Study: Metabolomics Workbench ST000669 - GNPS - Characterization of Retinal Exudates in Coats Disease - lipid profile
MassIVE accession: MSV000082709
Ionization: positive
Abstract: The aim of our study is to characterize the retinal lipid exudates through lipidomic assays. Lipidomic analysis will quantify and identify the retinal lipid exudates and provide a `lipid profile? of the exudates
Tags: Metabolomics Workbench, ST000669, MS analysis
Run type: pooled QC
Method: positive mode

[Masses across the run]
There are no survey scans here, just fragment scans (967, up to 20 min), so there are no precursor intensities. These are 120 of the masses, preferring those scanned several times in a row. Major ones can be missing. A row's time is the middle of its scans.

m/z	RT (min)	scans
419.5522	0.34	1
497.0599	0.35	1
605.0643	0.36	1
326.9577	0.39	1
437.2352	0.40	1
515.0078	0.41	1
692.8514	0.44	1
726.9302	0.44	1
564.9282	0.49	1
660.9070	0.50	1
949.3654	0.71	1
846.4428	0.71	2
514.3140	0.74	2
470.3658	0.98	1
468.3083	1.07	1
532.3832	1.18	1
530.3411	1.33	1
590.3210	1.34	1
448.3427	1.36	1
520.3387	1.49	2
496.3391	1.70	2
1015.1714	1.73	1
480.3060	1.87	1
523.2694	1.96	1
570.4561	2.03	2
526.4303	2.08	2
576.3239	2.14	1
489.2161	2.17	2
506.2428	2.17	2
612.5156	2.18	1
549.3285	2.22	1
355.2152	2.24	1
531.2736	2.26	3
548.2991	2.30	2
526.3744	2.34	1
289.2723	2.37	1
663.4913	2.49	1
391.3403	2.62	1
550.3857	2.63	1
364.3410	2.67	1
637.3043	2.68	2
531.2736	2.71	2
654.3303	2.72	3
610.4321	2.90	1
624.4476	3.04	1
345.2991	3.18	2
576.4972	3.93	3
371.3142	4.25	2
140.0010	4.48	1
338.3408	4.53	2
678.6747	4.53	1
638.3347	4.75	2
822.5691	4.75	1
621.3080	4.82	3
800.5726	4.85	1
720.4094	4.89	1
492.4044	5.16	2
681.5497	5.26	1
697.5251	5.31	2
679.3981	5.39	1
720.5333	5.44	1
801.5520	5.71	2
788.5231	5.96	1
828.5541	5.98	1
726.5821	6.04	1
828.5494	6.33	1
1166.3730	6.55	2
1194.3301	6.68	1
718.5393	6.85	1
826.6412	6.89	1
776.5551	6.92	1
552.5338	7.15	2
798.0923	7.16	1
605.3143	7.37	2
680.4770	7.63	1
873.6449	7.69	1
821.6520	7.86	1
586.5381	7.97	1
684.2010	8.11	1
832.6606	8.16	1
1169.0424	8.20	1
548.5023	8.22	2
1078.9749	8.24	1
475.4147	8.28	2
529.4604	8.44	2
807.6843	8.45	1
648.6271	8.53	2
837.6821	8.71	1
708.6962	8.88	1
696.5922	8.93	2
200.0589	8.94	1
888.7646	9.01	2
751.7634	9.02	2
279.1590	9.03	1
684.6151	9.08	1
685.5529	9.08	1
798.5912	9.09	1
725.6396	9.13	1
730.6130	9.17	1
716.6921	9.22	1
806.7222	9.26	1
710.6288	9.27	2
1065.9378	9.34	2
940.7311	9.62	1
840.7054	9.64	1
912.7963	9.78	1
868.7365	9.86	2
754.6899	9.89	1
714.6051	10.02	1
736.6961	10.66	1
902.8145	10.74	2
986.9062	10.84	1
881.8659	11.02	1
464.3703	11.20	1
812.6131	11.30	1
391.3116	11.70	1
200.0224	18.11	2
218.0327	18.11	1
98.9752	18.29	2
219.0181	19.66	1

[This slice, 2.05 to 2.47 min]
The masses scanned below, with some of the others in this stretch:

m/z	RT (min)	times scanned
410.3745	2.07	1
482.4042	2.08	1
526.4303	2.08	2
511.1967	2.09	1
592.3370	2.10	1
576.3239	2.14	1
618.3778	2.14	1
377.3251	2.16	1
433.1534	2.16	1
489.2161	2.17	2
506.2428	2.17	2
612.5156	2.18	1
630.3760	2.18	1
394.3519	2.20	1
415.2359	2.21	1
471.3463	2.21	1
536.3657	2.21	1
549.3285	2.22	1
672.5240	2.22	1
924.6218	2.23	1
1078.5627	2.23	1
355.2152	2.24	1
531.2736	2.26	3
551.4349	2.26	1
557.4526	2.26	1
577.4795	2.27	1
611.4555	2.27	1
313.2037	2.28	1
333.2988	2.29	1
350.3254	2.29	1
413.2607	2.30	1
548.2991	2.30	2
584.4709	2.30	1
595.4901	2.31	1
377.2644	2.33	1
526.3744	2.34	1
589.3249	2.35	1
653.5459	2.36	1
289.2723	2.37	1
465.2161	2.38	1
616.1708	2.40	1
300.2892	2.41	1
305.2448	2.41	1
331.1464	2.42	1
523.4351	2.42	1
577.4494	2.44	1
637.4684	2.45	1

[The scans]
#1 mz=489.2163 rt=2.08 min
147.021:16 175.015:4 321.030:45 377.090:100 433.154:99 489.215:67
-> Ion formula probably C23H39O7P2+. Another ion of the same compound would help confirm this.
Annotated peaks: 489.215: C23H39O7P2+ (precursor); 433.154: C19H31O7P2+ (C4H8 lost); 377.090: C15H23O7P2+; 321.030: C11H15O7P2+; 175.015: C6H8O4P+; 147.021: C5H8O3P+

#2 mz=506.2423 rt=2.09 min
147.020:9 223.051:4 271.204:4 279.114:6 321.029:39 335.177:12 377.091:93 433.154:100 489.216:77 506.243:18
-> Ion C23H42NO7P2+, likely [M+NH4]+ of C23H38O7P2; structure open.
Annotated peaks: 506.243: C23H42NO7P2+ (precursor); 489.216: C23H39O7P2+ (NH3 lost); 433.154: C19H31O7P2+ (C4H11N lost); 377.091: C15H23O7P2+; 335.177: C19H28O3P+; 321.029: C11H15O7P2+; 279.114: C15H20O3P+; 271.204: C19H27O+; 223.051: C11H12O3P+; 147.020: C5H8O3P+
Ranked candidates for C23H38O7P2 [M+NH4]+: CC(C)(C)c1cc(C(C)(C)C)c(OP2OCC3(CO2)COP(=O)(O)OC3)c(C(C)(C)C)c1 (in silico): 18%; something else: 82%

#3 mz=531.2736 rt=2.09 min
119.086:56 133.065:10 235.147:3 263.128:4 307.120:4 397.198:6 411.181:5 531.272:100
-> Ion formula probably C33H39O6+. Another ion of the same compound would help confirm this.
Annotated peaks: 531.272: C33H39O6+ (precursor); 411.181: C24H27O6+; 397.198: C24H29O5+; 263.128: C15H19O4+; 235.147: C18H19+; 133.065: C9H9O+; 119.086: C9H11+

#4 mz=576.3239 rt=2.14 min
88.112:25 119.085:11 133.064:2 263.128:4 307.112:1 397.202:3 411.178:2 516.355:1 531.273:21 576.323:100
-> Small ions: 119.085 C9H11+, 88.112 C5H14N+. No formula scored well. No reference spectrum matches.

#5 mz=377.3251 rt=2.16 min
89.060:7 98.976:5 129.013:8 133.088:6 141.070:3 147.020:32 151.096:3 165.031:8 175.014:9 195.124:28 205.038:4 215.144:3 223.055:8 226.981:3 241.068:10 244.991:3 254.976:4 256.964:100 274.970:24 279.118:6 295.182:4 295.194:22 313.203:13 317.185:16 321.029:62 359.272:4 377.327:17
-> Ion formula probably C21H45O5+.

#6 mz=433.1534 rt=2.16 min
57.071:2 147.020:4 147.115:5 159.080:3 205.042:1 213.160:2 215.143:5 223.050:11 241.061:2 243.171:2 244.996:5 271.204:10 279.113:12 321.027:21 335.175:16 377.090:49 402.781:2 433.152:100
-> Neutral losses: C4H8 to 377.090, H3PO4 to 335.175. No formula scored well. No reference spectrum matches.

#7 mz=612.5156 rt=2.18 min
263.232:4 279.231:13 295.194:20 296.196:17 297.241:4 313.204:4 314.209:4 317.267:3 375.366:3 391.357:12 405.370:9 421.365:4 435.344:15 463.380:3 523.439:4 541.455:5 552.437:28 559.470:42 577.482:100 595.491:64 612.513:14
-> Ion C36H70NO6+, likely [M+NH4]+ of C36H66O6; structure open.
Annotated peaks: 612.513: C36H70NO6+ (precursor); 595.491: C36H67O6+ (NH3 lost); 577.482: C36H65O5+ (H2O + NH3 lost); 559.470: C36H63O4+ (2 H2O + NH3 lost); 552.437: C33H60O6+•; 421.365: C27H49O3+; 405.370: C27H49O2+; 391.357: C26H47O2+; 296.196: C17H28O4+•; 279.231: C18H31O2+

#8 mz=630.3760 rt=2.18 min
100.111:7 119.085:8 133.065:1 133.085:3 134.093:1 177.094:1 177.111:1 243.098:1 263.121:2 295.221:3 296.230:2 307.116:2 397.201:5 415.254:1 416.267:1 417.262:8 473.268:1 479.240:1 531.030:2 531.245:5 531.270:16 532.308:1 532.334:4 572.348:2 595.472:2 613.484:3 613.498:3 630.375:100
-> Small ions: 119.085 C9H11+, 100.111 C6H14N+. No formula scored well. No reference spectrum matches.

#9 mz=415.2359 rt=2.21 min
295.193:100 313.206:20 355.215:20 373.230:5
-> Neutral losses: C2H4O2 to 355.215. Formula candidates: C19H35N4O4S+, score 0.09. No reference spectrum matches.

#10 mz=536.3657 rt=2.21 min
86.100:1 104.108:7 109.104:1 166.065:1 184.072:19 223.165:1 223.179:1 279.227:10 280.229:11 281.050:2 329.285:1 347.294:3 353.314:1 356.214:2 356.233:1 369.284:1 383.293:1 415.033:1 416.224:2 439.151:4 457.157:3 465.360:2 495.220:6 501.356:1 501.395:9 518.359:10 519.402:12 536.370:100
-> Ion C27H55NO7P+, likely [M+H]+ of C27H54NO7P; structure open.

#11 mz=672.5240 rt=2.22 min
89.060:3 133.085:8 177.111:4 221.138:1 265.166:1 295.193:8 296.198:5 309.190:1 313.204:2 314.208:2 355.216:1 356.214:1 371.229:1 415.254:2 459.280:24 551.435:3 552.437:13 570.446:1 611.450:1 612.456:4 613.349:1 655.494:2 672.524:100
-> Ion formula probably C34H74NO11+. Class: Organooxygen compounds.
Annotated peaks: 672.524: C34H74NO11+ (precursor); 655.494: C34H71O11+ (NH3 lost); 552.437: C33H60O6+•; 459.280: C20H43O11+; 415.254: C18H39O10+; 371.229: C16H35O9+; 296.198: C17H28O4+•; 295.193: C20H25NO+•; 221.138: C10H21O5+; 177.111: C8H17O4+; 133.085: C6H13O3+; 89.060: C4H9O2+

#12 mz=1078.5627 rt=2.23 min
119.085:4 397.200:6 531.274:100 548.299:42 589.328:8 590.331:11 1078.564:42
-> Ion formula probably C66H80NO12+. Another ion of the same compound would help confirm this. Some main peaks are unassigned, so the spectrum may be mixed.

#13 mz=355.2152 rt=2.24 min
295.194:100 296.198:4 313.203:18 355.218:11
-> Neutral losses: C2H2O to 313.203, C2H4O2 to 295.194. No formula scored well. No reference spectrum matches.

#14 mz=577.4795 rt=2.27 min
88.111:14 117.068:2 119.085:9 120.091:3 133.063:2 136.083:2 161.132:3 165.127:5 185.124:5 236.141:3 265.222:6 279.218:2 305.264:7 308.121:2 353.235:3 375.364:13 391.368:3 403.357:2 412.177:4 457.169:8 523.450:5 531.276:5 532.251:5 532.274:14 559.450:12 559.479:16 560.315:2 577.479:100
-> Ion formula probably C36H65O5+. This scan alone may not settle the call.

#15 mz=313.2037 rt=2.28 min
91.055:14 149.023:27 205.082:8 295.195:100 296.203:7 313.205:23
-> Neutral losses: H2O to 295.195. Small ions: 91.055 C7H7+. Formula candidates: C16H30N2O2P+, score 0.65. The first would be C16H29N2O2P as [M+H]+. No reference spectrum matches.

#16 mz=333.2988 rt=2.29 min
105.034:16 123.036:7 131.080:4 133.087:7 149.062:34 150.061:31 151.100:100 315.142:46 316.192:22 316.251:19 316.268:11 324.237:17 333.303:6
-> The ion is C19H41O4+. This scan alone may not settle the call.

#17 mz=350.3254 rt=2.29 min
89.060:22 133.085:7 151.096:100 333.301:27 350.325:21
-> Tentatively 2-[2-(2-tridecoxyethoxy)ethoxy]ethanol, CCCCCCCCCCCCCOCCOCCOCCO or a related isomer (C19H40O4, [M+NH4]+). Class: Organooxygen compounds.
Annotated peaks: 350.325: C19H44NO4+ (precursor); 333.301: C19H41O4+ (NH3 lost); 151.096: C6H15O4+

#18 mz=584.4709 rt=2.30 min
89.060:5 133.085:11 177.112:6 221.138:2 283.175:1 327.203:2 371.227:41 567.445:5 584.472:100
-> Ion C30H66NO9+, likely [M+NH4]+ of C30H62O9; structure open.
Annotated peaks: 584.472: C30H66NO9+ (precursor); 567.445: C30H63O9+ (NH3 lost); 371.227: C16H35O9+; 327.203: C14H31O8+; 177.112: C8H17O4+; 133.085: C6H13O3+; 89.060: C4H9O2+
Ranked candidates for C30H62O9 [M+NH4]+: CCCCCCCCCCCCCCOCCOCCOCCOCCOCCOCCOCCOCCO: 43%; CCCCCCCCCCCCC(C)OCCOCCOCCOCCOCCOCCOCCOCCO (in silico): 5%; something else: 52%

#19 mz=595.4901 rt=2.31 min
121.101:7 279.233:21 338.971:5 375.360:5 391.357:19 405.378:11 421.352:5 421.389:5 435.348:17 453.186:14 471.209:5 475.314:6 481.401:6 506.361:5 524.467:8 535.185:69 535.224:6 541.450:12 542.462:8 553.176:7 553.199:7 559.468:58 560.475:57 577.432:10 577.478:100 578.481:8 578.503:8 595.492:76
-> Ion C36H67O6+, likely [M+H]+ of C36H66O6; structure open. This scan alone may not settle the call.
Annotated peaks: 595.492: C36H67O6+ (precursor); 577.478: C36H65O5+ (H2O lost); 559.468: C36H63O4+ (2 H2O lost); 481.401: C33H53O2+; 435.348: C27H47O4+; 421.352: C23H49O6+; 391.357: C26H47O2+; 375.360: C26H47O+; 279.233: C18H31O2+; 121.101: C9H13+
Ranked candidates for C36H66O6 [M+H]+: CCCCCCC(O)CC=CCCCCCCC(C(=O)O)C(=CCC(O)CCCCCC)CCCCCCCC(=O)O: 15%; CCCCCCC(O)CC=CCCCCCCC(C(=O)O)C(=CCCCCCCCCO)CCCCCCCC(=O)O: 6%; something else: 79%

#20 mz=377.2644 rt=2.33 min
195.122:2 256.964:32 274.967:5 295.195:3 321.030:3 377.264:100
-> Appears at about the same time as scan 17, and together they fit one molecule, C19H40O4, as [M+NH4]+ there and [M+2Na-H]+ here. Going by this scan only: Ion formula probably C21H38NaO4+. Another ion of the same compound would help confirm this.

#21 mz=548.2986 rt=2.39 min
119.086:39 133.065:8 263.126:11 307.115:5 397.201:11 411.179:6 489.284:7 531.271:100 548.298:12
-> Ion C33H42NO6+, likely [M+NH4]+ of C33H38O6; structure open.
Annotated peaks: 548.298: C33H42NO6+ (precursor); 531.271: C33H39O6+ (NH3 lost); 411.179: C24H27O6+; 397.201: C24H29O5+; 307.115: C16H19O6+; 263.126: C15H19O4+; 133.065: C9H9O+; 119.086: C9H11+

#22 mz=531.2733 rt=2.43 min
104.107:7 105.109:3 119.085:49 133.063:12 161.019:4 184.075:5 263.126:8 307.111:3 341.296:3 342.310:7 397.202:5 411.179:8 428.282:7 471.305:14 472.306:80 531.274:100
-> Elutes with scan 21, and the two masses fit one molecule, C33H38O6, as [M+NH4]+ there and [M+H]+ here. That would make the ion C33H39O6+.

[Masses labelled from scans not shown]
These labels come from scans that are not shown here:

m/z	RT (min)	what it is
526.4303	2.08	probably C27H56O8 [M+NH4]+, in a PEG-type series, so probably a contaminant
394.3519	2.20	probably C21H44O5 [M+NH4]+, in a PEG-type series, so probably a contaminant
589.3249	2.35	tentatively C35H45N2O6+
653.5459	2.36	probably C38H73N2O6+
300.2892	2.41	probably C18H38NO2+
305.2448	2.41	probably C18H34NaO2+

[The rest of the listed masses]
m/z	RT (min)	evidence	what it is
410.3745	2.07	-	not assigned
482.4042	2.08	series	probably a PEG-type polymer or detergent, one of a series 44.026 Da apart in neutral mass
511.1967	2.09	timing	probably [M+Na]+ of the molecule that gives 506.2428 (C23H38O7P2)
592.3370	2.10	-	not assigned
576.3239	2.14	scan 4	not assigned
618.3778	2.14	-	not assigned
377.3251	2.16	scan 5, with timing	probably [M+H]+ of the molecule that gives 394.3519 (C21H44O5), in a PEG-type series, so probably a contaminant
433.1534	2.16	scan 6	not assigned
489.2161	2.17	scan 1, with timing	probably [M+H]+ of the molecule that gives 506.2428 (C23H38O7P2)
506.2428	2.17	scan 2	probably C23H38O7P2 [M+NH4]+
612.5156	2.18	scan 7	probably C36H66O6 [M+NH4]+
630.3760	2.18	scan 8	not assigned
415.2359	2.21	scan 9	not assigned
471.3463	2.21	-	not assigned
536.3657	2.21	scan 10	probably C27H54NO7P [M+H]+
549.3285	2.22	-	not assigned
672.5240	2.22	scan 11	tentatively C34H74NO11+
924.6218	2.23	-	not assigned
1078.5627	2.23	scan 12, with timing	probably [2M+NH4]+ of the molecule that gives 548.2991 (C33H38O6)
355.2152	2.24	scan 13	not assigned
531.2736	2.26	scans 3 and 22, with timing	probably [M+H]+ of the molecule that gives 548.2991 (C33H38O6)
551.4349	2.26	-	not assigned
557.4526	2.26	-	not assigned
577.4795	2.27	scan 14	tentatively C36H65O5+
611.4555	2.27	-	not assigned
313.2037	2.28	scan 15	not assigned
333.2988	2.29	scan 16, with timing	probably [M+H]+ of the molecule that gives 350.3254 (tentatively 2-[2-(2-tridecoxyethoxy)ethoxy]ethanol or an isomer), usually a lab contaminant
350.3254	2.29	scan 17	tentatively 2-[2-(2-tridecoxyethoxy)ethoxy]ethanol or an isomer, C19H40O4 [M+NH4]+, usually a lab contaminant
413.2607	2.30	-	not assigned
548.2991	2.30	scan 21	probably C33H38O6 [M+NH4]+
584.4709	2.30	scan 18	probably C30H62O9 [M+NH4]+, in a PEG-type series, so probably a contaminant
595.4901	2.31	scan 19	probably C36H66O6 [M+H]+
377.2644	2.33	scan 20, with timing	tentatively C21H38NaO4+, though it may just be [M+2Na-H]+ of the molecule that gives 350.3254 (tentatively 2-[2-(2-tridecoxyethoxy)ethoxy]ethanol or an isomer), usually a lab contaminant
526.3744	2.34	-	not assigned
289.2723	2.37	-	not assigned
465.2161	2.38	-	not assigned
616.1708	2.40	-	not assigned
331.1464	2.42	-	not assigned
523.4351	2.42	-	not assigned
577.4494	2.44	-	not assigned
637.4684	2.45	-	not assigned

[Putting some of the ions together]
- At 2.17 min, 3 masses probably come from one molecule, C23H38O7P2: 506.2428 [M+NH4]+, 489.2161 [M+H]+ and 511.1967 [M+Na]+.
- At 2.20 min, 2 masses probably come from one molecule, C21H44O5, in a PEG-type series, so probably a contaminant: 394.3519 [M+NH4]+ and 377.3251 [M+H]+.
- At 2.29 min, 2 masses probably come from one molecule, tentatively 2-[2-(2-tridecoxyethoxy)ethoxy]ethanol or an isomer (C19H40O4), usually a lab contaminant: 350.3254 [M+NH4]+ and 333.2988 [M+H]+.
- At 2.30 min, 3 masses probably come from one molecule, C33H38O6: 548.2991 [M+NH4]+, 531.2736 [M+H]+ and 1078.5627 [2M+NH4]+.